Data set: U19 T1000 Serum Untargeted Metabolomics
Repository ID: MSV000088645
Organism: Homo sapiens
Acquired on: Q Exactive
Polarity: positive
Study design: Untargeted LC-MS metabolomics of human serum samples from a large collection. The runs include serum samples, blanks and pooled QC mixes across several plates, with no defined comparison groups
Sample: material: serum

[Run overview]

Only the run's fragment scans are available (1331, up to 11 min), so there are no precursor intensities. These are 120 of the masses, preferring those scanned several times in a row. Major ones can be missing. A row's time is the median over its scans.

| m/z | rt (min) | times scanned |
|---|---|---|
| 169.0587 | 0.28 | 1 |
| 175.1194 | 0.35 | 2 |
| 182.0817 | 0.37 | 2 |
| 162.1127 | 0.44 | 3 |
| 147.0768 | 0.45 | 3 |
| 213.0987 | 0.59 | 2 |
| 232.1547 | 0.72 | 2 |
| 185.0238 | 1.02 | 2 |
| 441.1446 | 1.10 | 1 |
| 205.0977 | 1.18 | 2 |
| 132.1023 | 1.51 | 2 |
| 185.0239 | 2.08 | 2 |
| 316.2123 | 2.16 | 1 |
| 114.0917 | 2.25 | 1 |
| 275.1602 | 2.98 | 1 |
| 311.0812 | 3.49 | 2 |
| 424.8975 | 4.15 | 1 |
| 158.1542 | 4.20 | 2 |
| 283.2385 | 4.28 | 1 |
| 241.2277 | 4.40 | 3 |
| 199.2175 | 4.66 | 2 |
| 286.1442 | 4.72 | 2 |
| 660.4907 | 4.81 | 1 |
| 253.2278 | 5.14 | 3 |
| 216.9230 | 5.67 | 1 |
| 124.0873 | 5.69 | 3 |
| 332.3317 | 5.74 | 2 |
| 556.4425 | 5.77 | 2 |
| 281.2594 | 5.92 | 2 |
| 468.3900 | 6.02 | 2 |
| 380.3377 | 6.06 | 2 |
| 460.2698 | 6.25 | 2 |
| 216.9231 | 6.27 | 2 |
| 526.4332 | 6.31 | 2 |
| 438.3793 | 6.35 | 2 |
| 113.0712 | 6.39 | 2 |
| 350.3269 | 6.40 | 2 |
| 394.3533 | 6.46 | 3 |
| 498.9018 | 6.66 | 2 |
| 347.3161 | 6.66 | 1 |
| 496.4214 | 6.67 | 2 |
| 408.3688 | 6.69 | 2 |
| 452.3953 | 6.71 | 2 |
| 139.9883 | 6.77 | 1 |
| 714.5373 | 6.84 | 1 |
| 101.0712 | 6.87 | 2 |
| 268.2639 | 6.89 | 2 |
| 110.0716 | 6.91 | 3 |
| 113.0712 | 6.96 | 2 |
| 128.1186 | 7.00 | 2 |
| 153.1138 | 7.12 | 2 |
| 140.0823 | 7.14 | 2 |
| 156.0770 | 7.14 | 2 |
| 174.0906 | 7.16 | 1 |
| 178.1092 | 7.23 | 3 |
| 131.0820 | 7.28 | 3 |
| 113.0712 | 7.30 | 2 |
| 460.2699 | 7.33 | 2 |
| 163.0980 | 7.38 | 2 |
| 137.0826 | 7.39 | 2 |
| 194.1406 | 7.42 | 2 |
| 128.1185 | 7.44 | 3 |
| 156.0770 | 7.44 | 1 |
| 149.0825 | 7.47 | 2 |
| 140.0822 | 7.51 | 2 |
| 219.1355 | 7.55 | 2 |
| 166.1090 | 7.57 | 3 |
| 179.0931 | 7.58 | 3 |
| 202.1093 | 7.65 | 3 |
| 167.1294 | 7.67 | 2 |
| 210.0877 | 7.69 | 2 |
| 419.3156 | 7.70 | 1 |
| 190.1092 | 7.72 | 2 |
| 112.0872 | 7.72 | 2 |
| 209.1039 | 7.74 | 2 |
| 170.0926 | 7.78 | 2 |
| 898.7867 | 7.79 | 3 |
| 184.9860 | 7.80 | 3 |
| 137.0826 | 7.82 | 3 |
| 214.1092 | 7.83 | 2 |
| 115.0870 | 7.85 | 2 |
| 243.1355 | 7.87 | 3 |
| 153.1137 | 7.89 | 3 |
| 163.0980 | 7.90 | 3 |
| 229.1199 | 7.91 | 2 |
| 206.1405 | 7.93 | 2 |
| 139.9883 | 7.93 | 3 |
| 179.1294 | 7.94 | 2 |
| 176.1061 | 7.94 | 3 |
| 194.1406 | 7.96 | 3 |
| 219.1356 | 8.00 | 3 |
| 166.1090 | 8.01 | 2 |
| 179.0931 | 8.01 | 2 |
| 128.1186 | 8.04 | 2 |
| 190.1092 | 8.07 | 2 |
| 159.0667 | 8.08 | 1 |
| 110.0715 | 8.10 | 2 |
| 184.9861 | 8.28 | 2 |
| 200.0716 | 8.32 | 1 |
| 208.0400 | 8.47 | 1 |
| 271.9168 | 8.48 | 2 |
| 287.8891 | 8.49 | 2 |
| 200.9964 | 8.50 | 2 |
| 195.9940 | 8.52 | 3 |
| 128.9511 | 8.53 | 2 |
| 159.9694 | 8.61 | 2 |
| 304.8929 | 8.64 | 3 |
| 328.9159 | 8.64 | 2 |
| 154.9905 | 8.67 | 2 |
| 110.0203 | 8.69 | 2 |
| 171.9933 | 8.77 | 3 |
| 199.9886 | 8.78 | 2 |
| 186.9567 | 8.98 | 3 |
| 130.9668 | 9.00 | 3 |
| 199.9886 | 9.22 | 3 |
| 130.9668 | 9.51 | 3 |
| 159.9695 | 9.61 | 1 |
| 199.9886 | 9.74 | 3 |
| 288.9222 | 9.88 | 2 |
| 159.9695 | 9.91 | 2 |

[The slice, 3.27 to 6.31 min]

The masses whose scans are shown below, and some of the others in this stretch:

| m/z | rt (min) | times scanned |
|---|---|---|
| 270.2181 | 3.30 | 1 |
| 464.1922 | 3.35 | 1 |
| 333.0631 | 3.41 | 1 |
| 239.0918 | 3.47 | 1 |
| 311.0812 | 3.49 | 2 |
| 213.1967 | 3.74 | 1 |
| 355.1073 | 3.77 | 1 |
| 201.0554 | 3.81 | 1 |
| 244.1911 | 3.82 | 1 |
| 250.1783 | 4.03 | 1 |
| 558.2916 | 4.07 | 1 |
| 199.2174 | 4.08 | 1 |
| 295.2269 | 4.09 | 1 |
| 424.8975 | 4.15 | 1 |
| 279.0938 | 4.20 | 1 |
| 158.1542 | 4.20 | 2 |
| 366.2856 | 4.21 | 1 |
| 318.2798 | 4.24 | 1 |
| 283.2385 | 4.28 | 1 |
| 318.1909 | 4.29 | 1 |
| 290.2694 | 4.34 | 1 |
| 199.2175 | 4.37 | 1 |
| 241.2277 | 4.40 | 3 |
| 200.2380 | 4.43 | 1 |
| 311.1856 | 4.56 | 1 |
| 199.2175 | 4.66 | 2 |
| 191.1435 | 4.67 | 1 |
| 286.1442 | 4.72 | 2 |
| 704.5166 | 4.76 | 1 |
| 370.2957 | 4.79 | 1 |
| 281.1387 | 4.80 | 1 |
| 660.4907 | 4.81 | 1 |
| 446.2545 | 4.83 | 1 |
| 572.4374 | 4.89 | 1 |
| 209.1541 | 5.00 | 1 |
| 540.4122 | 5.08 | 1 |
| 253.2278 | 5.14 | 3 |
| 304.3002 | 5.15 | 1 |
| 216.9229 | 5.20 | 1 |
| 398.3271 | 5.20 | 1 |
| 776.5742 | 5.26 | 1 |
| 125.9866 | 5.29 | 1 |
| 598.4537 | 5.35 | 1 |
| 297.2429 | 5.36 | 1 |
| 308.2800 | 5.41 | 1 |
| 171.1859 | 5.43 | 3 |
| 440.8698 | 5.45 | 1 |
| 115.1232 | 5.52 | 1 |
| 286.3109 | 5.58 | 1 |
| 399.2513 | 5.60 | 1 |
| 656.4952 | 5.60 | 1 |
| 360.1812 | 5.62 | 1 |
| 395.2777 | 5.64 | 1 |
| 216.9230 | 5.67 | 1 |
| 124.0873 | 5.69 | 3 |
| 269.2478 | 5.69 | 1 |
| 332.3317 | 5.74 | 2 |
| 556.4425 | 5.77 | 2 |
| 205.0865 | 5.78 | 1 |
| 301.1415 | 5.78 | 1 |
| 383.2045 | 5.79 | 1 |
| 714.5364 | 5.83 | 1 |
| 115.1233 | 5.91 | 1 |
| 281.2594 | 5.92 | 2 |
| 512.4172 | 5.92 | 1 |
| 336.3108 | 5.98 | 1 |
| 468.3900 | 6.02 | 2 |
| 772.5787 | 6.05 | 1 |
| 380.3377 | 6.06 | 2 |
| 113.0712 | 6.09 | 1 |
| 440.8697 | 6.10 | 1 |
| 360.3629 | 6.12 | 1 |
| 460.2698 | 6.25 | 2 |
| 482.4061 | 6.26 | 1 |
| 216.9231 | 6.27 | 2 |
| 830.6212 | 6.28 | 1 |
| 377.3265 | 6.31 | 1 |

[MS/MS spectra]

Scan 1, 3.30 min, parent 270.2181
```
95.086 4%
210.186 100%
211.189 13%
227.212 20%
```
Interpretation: Ion C14H28N3O2+, likely [M+H]+ of C14H27N3O2; structure open. (p = 0.90).
Fragment ions:
  95.086: C7H11+
  210.186: C13H24NO+ (loss of CH4N2O)
  227.212: C13H27N2O+ (loss of HNCO)

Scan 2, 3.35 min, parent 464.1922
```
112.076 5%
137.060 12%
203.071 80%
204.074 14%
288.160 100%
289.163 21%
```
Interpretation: Ion C23H30NO9+, likely [M+H]+ of C23H29NO9; structure open. (p = 0.95). Class: Organooxygen compounds.
Possible structures for C23H29NO9 [M+H]+ (probability):
  COc1cc(C=CC=CC(=O)N2CCCCC2)ccc1OC1OC(C(=O)O)C(O)C(O)C1O (in silico) 0.20
  something else 0.80
Fragment ions:
  112.076: C6H10NO+
  137.060: C8H9O2+
  203.071: C12H11O3+
  288.160: C17H22NO3+

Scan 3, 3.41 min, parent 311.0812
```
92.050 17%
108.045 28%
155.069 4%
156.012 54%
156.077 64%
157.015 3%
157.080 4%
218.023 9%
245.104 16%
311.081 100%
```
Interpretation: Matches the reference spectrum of Sulfadimethoxine. Formula C12H14N4O4S, ion [M+H]+, structure COc1cc(NS(=O)(=O)c2ccc(N)cc2)nc(OC)n1. The isomer Sulfadoxine (COc1ncnc(NS(=O)(=O)c2ccc(N)cc2)c1OC) fits about as well.
Fragment ions:
  92.050: C6H6N+
  108.045: C6H6NO+
  156.012: C6H6NO2S+
  156.077: C6H10N3O2+
  218.023: C6H8N3O4S+ (loss of C6H7N)
  245.104: C12H13N4O2+ (loss of H2O2S)
  311.081: C12H15N4O4S+ precursor

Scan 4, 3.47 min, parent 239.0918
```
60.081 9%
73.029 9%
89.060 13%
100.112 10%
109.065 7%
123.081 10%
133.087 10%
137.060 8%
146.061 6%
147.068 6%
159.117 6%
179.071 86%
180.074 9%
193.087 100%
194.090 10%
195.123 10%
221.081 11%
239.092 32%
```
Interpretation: Ion C12H15O5+, likely [M+H]+ of C12H14O5; structure open. (p = 0.93).
Possible structures for C12H14O5 [M+H]+ (probability):
  3-carboxy-4-methyl-5-propylene-2-furanpropanoic acid, CC=Cc1oc(CCC(=O)O)c(C(=O)O)c1C 0.19
  3,4-dimethyl-5-carboxyethyl-2-furanacrylic acid, Cc1c(C=CC(=O)O)oc(CCC(=O)O)c1C 0.14
  CC1=CC(=O)C(CC(=O)O)(CC(=O)O)C(C)=C1 0.04
  CC1=CC=C(C)C(CC(=O)O)(CC(=O)O)C1=O 0.03
  something else 0.60
Fragment ions:
  73.029: C3H5O2+
  89.060: C4H9O2+
  109.065: C7H9O+
  123.081: C8H11O+
  137.060: C8H9O2+
  179.071: C10H11O3+ (loss of C2H4O2)
  193.087: C11H13O3+ (loss of CH2O2)
  221.081: C12H13O4+ (loss of H2O)
  239.092: C12H15O5+ precursor

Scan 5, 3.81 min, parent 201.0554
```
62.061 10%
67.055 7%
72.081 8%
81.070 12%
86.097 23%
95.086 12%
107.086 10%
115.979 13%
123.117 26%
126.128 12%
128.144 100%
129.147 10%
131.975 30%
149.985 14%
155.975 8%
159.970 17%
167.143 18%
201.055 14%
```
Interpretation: Low-mass fragments fit 72.081 C4H10N+, 62.061 C2H8NO+.

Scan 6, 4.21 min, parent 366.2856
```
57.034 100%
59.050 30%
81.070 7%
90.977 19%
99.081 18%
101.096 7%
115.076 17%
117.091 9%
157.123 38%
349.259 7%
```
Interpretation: Ion C18H40NO6+, likely [M+NH4]+ of C18H36O6; structure open. (p = 0.98).
Possible structures for C18H36O6 [M+NH4]+ (probability):
  C=CCOCC(C)OCC(C)OCC(C)OCC(C)OCC(C)O 0.38
  C=CCOC(C)COC(C)COC(C)COC(C)COC(C)CO 0.17
  CC1COC(C)COC(C)COC(C)COC(C)COC(C)CO1 0.16
  something else 0.29
Fragment ions:
  57.034: C3H5O+
  59.050: C3H7O+
  81.070: C6H9+
  99.081: C6H11O+
  101.096: C6H13O+
  115.076: C6H11O2+
  117.091: C6H13O2+
  157.123: C9H17O2+
  349.259: C18H37O6+ (loss of NH3)

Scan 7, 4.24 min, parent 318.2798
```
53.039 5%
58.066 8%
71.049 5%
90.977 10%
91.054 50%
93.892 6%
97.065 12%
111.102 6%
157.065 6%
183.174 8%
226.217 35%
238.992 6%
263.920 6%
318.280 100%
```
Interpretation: The ion is C21H36NO+. (p = 1.00). Class: Benzene and substituted derivatives.
Fragment ions:
  53.039: C4H5+
  58.066: C3H8N+
  71.049: C4H7O+
  91.054: C7H7+
  97.065: C6H9O+
  183.174: C12H23O+
  226.217: C14H28NO+ (loss of C7H8)
  318.280: C21H36NO+ precursor

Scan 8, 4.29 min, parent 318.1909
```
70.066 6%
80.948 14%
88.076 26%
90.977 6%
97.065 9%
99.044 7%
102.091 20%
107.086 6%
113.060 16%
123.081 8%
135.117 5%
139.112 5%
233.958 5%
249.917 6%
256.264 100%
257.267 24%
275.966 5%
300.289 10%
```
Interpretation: Tentative composition C15H28NO6+. This spectrum alone may not be enough to confirm it.

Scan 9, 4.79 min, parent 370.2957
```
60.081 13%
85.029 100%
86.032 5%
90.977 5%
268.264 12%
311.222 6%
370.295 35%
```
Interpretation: [M+H]+ of CAR 14:1, C21H39NO4 (rule-based lipid annotation). The chain is known only by its carbons and double bonds.
Fragment ions:
  60.081: C3H10N+
  85.029: C4H5O2+
  268.264: C17H34NO+
  311.222: C18H31O4+ (loss of C3H9N)
  370.295: C21H40NO4+ precursor

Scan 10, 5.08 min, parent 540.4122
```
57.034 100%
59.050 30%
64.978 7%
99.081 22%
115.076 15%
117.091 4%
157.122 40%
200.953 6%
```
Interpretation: Ion C27H58NO9+, likely [M+NH4]+ of C27H54O9; structure open. (p = 0.88). Class: Organooxygen compounds.
Possible structures for C27H54O9 [M+NH4]+ (probability):
  C=CCOCC(C)OCC(C)OCC(C)OCC(C)OCC(C)OCC(C)OCC(C)OCC(C)O (in silico) 0.19
  C=CCOC(C)COC(C)COC(C)COC(C)COC(C)COC(C)COC(C)COC(C)CO (in silico) 0.03
  something else 0.78
Fragment ions:
  57.034: C3H5O+
  59.050: C3H7O+
  99.081: C6H11O+
  115.076: C6H11O2+
  117.091: C6H13O2+
  157.122: C9H17O2+

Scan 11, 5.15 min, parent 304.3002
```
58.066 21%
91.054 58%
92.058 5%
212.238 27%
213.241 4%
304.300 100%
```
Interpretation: The ion is C21H38N+. (p = 1.00). Class: Benzene and substituted derivatives.
Fragment ions:
  58.066: C3H8N+
  91.054: C7H7+
  212.238: C14H30N+ (loss of C7H8)
  304.300: C21H38N+ precursor

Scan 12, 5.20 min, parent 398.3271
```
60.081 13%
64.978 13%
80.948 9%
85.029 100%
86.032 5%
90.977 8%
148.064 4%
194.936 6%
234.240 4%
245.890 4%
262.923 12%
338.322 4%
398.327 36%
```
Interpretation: Tentative composition C23H44NO4+. (p = 0.87). Class: Fatty Acyls.
Fragment ions:
  60.081: C3H10N+
  85.029: C4H5O2+
  398.327: C23H44NO4+ precursor

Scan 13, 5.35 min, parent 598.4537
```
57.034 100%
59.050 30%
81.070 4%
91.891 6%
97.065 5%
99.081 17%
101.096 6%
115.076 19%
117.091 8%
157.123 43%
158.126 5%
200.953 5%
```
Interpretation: Ion C30H64NO10+, likely [M+NH4]+ of C30H60O10; structure open. (p = 0.95). Class: Organooxygen compounds.
Possible structures for C30H60O10 [M+NH4]+ (probability):
  C=CCOCC(C)OCC(C)OCC(C)OCC(C)OCC(C)OCC(C)OCC(C)OCC(C)OCC(C)O (in silico) 0.18
  C=CCOC(C)COC(C)COC(C)COC(C)COC(C)COC(C)COC(C)COC(C)COC(C)CO (in silico) 0.05
  something else 0.77
Fragment ions:
  57.034: C3H5O+
  59.050: C3H7O+
  81.070: C6H9+
  97.065: C6H9O+
  99.081: C6H11O+
  101.096: C6H13O+
  115.076: C6H11O2+
  117.091: C6H13O2+
  157.123: C9H17O2+

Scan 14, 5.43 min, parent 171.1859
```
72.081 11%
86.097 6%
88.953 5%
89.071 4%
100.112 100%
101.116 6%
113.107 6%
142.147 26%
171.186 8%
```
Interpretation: Ion C10H23N2+, likely [M+H]+ of C10H22N2; structure open. (p = 0.88).
Possible structures for C10H22N2 [M+H]+ (probability):
  N,N,N',N'-tetraethylethene-1,2-diamine, CCN(C=CN(CC)CC)CC 0.17
  something else 0.83
Fragment ions:
  72.081: C4H10N+ (loss of C6H13N)
  86.097: C5H12N+ (loss of C5H11N)
  100.112: C6H14N+ (loss of C4H9N)
  113.107: C6H13N2+ (loss of C4H10)
  171.186: C10H23N2+ precursor

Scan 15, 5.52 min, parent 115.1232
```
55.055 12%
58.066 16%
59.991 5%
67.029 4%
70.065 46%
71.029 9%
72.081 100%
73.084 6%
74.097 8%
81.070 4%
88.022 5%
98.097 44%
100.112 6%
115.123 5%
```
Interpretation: Ion C6H15N2+, likely [M+H]+ of C6H14N2; structure open. (p = 0.93).
Possible structures for C6H14N2 [M+H]+ (probability):
  2-(butylideneamino)ethanamine, CCCC=NCCN 0.12
  2,3-dimethylpiperazine, CC1NCCNC1C 0.03
  something else 0.85
Fragment ions:
  55.055: C4H7+ (loss of C2H8N2)
  58.066: C3H8N+ (loss of C3H7N)
  70.065: C4H8N+ (loss of C2H7N)
  72.081: C4H10N+ (loss of C2H5N)
  74.097: C4H12N+ (loss of C2H3N)
  98.097: C6H12N+ (loss of NH3)
  115.123: C6H15N2+ precursor

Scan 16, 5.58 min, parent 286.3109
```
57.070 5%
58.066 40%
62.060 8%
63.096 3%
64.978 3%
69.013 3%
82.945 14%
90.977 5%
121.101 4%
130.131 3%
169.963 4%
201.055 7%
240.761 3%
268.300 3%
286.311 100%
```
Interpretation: The ion is C18H40NO+. (p = 0.97).
Fragment ions:
  57.070: C4H9+
  58.066: C3H8N+
  62.060: C2H8NO+
  268.300: C18H38N+ (loss of H2O)
  286.311: C18H40NO+ precursor

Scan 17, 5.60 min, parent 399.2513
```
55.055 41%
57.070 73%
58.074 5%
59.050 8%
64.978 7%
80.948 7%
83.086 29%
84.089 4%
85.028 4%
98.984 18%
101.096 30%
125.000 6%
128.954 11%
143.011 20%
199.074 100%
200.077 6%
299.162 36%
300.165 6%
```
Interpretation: The ion is C18H40O7P+. (p = 1.00).
Fragment ions:
  55.055: C4H7+
  57.070: C4H9+
  59.050: C3H7O+
  83.086: C6H11+
  85.028: C4H5O2+
  98.984: H4O4P+
  101.096: C6H13O+
  125.000: C2H6O4P+
  143.011: C2H8O5P+
  199.074: C6H16O5P+
  299.162: C12H28O6P+

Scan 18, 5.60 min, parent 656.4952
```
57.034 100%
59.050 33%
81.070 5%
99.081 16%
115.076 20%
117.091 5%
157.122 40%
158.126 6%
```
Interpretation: Ion C33H70NO11+, likely [M+NH4]+ of C33H66O11; structure open. (p = 0.94). Class: Organooxygen compounds.
Possible structures for C33H66O11 [M+NH4]+ (probability):
  C=CCOCC(C)OCC(C)OCC(C)OCC(C)OCC(C)OCC(C)OCC(C)OCC(C)OCC(C)OCC(C)O (in silico) 0.10
  C=CCOC(C)COC(C)COC(C)COC(C)COC(C)COC(C)COC(C)COC(C)COC(C)COC(C)CO (in silico) 0.08
  CCC(C)(C)C(=O)OCC(C)OCC(C)OCC(C)OCC(C)OCC(C)OCC(C)OCC(C)OCC(C)OCC(C)O 0.03
  C=CCOCCCOCCCOCCCOCCCOCCCOCCCOCCCOCCCOCCCOCC(C)O 0.03
  something else 0.76
Fragment ions:
  57.034: C3H5O+
  59.050: C3H7O+
  81.070: C6H9+
  99.081: C6H11O+
  115.076: C6H11O2+
  117.091: C6H13O2+
  157.122: C9H17O2+

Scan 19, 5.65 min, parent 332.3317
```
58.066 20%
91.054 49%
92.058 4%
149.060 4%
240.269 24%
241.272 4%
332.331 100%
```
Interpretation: The ion is C23H42N+. (p = 1.00).
Fragment ions:
  58.066: C3H8N+
  91.054: C7H7+
  240.269: C16H34N+ (loss of C7H8)
  332.331: C23H42N+ precursor

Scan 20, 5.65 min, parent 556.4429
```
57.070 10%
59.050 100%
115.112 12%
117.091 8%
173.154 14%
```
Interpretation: Ion C28H62NO9+, likely [M+NH4]+ of C28H58O9; structure open. (p = 0.96).
Possible structures for C28H58O9 [M+NH4]+ (probability):
  CCCCOCC(C)OCC(C)OCC(C)OCC(C)OCC(C)OCC(C)OCC(C)OCC(C)O 0.49
  CCCCOC(C)COC(C)COC(C)COC(C)COC(C)COC(C)COC(C)COC(C)CO 0.08
  something else 0.43
Fragment ions:
  57.070: C4H9+
  59.050: C3H7O+
  115.112: C7H15O+
  117.091: C6H13O2+
  173.154: C10H21O2+

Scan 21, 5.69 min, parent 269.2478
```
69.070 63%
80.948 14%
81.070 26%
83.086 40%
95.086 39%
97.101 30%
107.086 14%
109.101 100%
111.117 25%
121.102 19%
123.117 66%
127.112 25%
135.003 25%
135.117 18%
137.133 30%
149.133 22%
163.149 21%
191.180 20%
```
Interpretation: Ion C17H33O2+, likely [M+H]+ of C17H32O2; structure open. (p = 0.85).
Possible structures for C17H32O2 [M+H]+ (probability):
  CC(O)CC1C(C)(O)CCC2C(C)(C)CCCC21C 0.16
  something else 0.84
Fragment ions:
  69.070: C5H9+
  81.070: C6H9+
  83.086: C6H11+
  95.086: C7H11+
  97.101: C7H13+
  107.086: C8H11+
  109.101: C8H13+
  111.117: C8H15+
  121.102: C9H13+
  123.117: C9H15+
  127.112: C8H15O+
  135.117: C10H15+
  137.133: C10H17+
  191.180: C14H23+

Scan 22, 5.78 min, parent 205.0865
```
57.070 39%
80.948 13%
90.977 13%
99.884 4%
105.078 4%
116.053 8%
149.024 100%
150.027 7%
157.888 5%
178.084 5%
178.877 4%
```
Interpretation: The ion is C12H13O3+. (p = 0.94).
Possible structures for C12H14O4 [M+H-H2O]+ (probability):
  Diethyl phthalate, CCOC(=O)c1ccccc1C(=O)OCC 0.19
  Monobutyl phthalate, CCCCOC(=O)c1ccccc1C(=O)O 0.10
  something else 0.71
Fragment ions:
  57.070: C4H9+
  149.024: C8H5O3+ (loss of C4H8)

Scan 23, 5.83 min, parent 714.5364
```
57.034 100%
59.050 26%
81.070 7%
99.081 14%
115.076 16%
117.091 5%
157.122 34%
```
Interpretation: Tentative composition C36H76NO12+. (p = 0.57).
Possible structures for C36H72O12 [M+NH4]+ (probability):
  C=CCOCC(C)OCC(C)OCC(C)OCC(C)OCC(C)OCC(C)OCC(C)OCC(C)OCC(C)OCC(C)OCC(C)O (in silico) 0.14
  something else 0.86
Fragment ions:
  57.034: C3H5O+
  59.050: C3H7O+
  81.070: C6H9+
  99.081: C6H11O+
  115.076: C6H11O2+
  117.091: C6H13O2+
  157.122: C9H17O2+

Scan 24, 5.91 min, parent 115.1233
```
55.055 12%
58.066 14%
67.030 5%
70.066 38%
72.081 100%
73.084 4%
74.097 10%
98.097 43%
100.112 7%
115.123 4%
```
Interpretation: Ion C6H15N2+, likely [M+H]+ of C6H14N2; structure open. (p = 0.93).
Possible structures for C6H14N2 [M+H]+ (probability):
  2-(butylideneamino)ethanamine, CCCC=NCCN 0.12
  2,3-dimethylpiperazine, CC1NCCNC1C 0.03
  something else 0.85
Fragment ions:
  55.055: C4H7+ (loss of C2H8N2)
  58.066: C3H8N+ (loss of C3H7N)
  70.066: C4H8N+ (loss of C2H7N)
  72.081: C4H10N+ (loss of C2H5N)
  74.097: C4H12N+ (loss of C2H3N)
  98.097: C6H12N+ (loss of NH3)
  115.123: C6H15N2+ precursor

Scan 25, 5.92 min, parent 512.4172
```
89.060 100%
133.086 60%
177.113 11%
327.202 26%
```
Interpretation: Ion C26H58NO8+, likely [M+NH4]+ of C26H54O8; structure open. (p = 0.96).
Fragment ions:
  89.060: C4H9O2+
  133.086: C6H13O3+
  177.113: C8H17O4+
  327.202: C14H31O8+

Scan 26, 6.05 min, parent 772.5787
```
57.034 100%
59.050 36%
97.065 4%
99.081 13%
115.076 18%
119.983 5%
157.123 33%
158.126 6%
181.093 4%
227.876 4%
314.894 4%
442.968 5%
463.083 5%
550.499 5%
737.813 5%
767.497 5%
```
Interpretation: Ion C39H82NO13+, likely [M+NH4]+ of C39H78O13; structure open. (p = 0.80).
Possible structures for C39H78O13 [M+NH4]+ (probability):
  C=CCOCC(C)OCC(C)OCC(C)OCC(C)OCC(C)OCC(C)OCC(C)OCC(C)OCC(C)OCC(C)OCC(C)OCC(C)O (in silico) 0.13
  C=CCOC(C)COC(C)COC(C)COC(C)COC(C)COC(C)COC(C)COC(C)COC(C)COC(C)COC(C)COC(C)CO (in silico) 0.06
  something else 0.81
Fragment ions:
  57.034: C3H5O+
  59.050: C3H7O+
  97.065: C6H9O+
  99.081: C6H11O+
  115.076: C6H11O2+
  157.123: C9H17O2+

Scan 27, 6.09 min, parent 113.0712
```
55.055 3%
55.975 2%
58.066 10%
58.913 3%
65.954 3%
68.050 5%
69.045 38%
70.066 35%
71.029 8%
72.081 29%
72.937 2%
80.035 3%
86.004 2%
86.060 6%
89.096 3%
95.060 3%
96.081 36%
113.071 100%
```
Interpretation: Ion C5H9N2O+, likely [M+H]+ of C5H8N2O; structure open. (p = 0.96).
Possible structures for C5H8N2O [M+H]+ (probability):
  morpholine-4-carbonitrile, N#CN1CCOCC1 0.46
  OCCn1ccnc1 0.08
  2,3,7,7a-tetrahydroimidazo[5,1-b][1,3]oxazole, C1=NCC2OCCN12 0.03
  something else 0.43
Fragment ions:
  55.055: C4H7+ (loss of CH2N2O)
  58.066: C3H8N+ (loss of C2HNO)
  68.050: C4H6N+ (loss of CH3NO)
  69.045: C3H5N2+ (loss of C2H4O)
  70.066: C4H8N+ (loss of HNCO)
  86.060: C4H8NO+ (loss of HCN)
  95.060: C5H7N2+ (loss of H2O)
  113.071: C5H9N2O+ precursor

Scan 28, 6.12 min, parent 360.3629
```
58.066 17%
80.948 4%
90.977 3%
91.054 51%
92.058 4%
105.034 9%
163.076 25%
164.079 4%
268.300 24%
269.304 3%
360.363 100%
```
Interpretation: Cetalkonium, CCCCCCCCCCCCCCCC[N+](C)(C)Cc1ccccc1 or a close isomer (C25H46N, [M]+). (p = 0.99). Class: Benzene and substituted derivatives.
Fragment ions:
  58.066: C3H8N+
  91.054: C7H7+
  268.300: C18H38N+ (loss of C7H8)
  360.363: C25H46N+ precursor

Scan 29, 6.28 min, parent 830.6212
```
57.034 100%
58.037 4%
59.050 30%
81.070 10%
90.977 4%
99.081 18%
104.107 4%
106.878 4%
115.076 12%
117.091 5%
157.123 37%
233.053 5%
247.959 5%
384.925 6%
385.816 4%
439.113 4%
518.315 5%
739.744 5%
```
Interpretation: Ion C42H88NO14+, likely [M+NH4]+ of C42H84O14; structure open. (p = 0.81).
Possible structures for C42H84O14 [M+NH4]+ (probability):
  C=CCOC(C)COC(C)COC(C)COC(C)COC(C)COC(C)COC(C)COC(C)COC(C)COC(C)COC(C)COC(C)COC(C)CO (in silico) 0.15
  C=CCOCC(C)OCC(C)OCC(C)OCC(C)OCC(C)OCC(C)OCC(C)OCC(C)OCC(C)OCC(C)OCC(C)OCC(C)OCC(C)O (in silico) 0.06
  something else 0.79
Fragment ions:
  57.034: C3H5O+
  59.050: C3H7O+
  81.070: C6H9+
  99.081: C6H11O+
  115.076: C6H11O2+
  117.091: C6H13O2+
  157.123: C9H17O2+

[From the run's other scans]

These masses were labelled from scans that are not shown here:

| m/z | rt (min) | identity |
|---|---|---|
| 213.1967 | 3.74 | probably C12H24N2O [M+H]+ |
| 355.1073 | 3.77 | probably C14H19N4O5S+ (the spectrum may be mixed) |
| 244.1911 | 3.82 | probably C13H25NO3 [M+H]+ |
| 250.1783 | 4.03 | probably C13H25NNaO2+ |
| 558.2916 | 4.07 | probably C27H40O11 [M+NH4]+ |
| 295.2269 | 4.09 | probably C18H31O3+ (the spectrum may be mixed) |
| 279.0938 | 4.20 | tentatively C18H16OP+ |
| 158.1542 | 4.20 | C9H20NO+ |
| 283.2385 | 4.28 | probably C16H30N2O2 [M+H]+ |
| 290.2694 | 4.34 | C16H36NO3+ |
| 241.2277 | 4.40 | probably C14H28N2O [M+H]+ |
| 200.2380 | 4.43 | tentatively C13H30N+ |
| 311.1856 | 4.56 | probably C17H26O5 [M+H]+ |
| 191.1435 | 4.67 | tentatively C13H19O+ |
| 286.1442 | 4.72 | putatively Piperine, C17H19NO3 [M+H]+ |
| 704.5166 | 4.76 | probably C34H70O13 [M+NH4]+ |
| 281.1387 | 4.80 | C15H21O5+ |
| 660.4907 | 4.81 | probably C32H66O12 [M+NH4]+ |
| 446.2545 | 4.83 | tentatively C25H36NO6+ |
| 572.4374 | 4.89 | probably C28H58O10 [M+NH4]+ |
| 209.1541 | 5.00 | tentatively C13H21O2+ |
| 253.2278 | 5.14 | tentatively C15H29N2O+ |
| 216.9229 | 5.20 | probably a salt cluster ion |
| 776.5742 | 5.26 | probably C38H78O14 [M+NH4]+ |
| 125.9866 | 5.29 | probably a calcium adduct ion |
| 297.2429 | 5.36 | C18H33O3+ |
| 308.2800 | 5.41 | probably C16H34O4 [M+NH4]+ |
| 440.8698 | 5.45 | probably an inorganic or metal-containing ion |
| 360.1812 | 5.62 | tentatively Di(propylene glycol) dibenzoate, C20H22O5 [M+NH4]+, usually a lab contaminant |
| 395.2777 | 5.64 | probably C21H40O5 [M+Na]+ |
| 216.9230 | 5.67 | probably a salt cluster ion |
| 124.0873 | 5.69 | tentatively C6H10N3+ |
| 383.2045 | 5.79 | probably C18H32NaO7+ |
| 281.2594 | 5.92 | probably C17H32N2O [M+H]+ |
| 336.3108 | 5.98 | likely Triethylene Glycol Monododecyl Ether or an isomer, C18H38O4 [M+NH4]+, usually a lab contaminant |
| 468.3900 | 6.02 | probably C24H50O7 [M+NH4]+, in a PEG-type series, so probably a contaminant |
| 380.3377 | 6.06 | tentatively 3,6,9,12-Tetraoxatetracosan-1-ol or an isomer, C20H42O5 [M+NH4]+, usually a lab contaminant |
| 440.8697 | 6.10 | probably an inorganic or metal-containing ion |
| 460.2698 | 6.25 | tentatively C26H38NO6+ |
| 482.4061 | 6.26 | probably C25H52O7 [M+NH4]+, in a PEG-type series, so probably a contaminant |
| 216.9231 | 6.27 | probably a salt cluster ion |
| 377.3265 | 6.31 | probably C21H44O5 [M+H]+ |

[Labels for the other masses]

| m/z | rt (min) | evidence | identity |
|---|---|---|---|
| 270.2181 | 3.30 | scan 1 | probably C14H27N3O2 [M+H]+ |
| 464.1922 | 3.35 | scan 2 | probably C23H29NO9 [M+H]+ |
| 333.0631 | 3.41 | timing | probably [M+Na]+ of the molecule that gives 311.0812 (putatively Sulfadimethoxine or an isomer), often an added standard |
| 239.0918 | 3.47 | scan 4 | probably C12H14O5 [M+H]+ |
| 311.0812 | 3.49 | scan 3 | putatively Sulfadimethoxine or an isomer, C12H14N4O4S [M+H]+, often an added standard |
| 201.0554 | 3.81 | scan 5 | unknown |
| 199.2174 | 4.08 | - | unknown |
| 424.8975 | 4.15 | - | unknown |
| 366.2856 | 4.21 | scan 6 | probably C18H36O6 [M+NH4]+ |
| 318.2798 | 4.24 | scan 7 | C21H36NO+ |
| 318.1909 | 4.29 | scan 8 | tentatively C15H28NO6+ |
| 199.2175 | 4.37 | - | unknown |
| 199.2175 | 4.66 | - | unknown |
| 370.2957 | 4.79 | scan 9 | CAR 14:1, C21H39NO4 [M+H]+ |
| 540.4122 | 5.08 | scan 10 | probably C27H54O9 [M+NH4]+ |
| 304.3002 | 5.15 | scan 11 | C21H38N+ |
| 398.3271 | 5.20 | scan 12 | tentatively C23H44NO4+ |
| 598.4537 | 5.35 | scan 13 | probably C30H60O10 [M+NH4]+ |
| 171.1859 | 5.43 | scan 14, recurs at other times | probably C10H22N2 [M+H]+ (perhaps background, or a peak's tail) |
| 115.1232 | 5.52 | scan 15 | probably C6H14N2 [M+H]+ |
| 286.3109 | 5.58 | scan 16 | C18H40NO+ |
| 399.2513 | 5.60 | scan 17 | C18H40O7P+ |
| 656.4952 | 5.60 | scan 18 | probably C33H66O11 [M+NH4]+ |
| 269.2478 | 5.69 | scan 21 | probably C17H32O2 [M+H]+ |
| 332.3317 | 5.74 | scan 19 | C23H42N+ |
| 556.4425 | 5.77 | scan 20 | probably C28H58O9 [M+NH4]+, in a PEG-type series, so probably a contaminant |
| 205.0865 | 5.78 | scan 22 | C12H13O3+ |
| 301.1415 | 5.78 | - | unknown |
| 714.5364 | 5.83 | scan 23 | tentatively C36H76NO12+ |
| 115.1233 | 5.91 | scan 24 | probably C6H14N2 [M+H]+ |
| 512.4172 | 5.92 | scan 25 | probably C26H54O8 [M+NH4]+, in a PEG-type series, so probably a contaminant |
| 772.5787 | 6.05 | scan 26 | probably C39H78O13 [M+NH4]+ |
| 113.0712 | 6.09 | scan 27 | probably C5H8N2O [M+H]+ |
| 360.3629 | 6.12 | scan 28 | Cetalkonium or an isomer, C25H46N [M]+, usually a lab contaminant |
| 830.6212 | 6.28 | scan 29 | probably C42H84O14 [M+NH4]+ |

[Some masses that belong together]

- At 3.49 min, 2 masses probably come from one molecule, putatively Sulfadimethoxine or an isomer (C12H14N4O4S), often an added standard: 311.0812 [M+H]+ and 333.0631 [M+Na]+.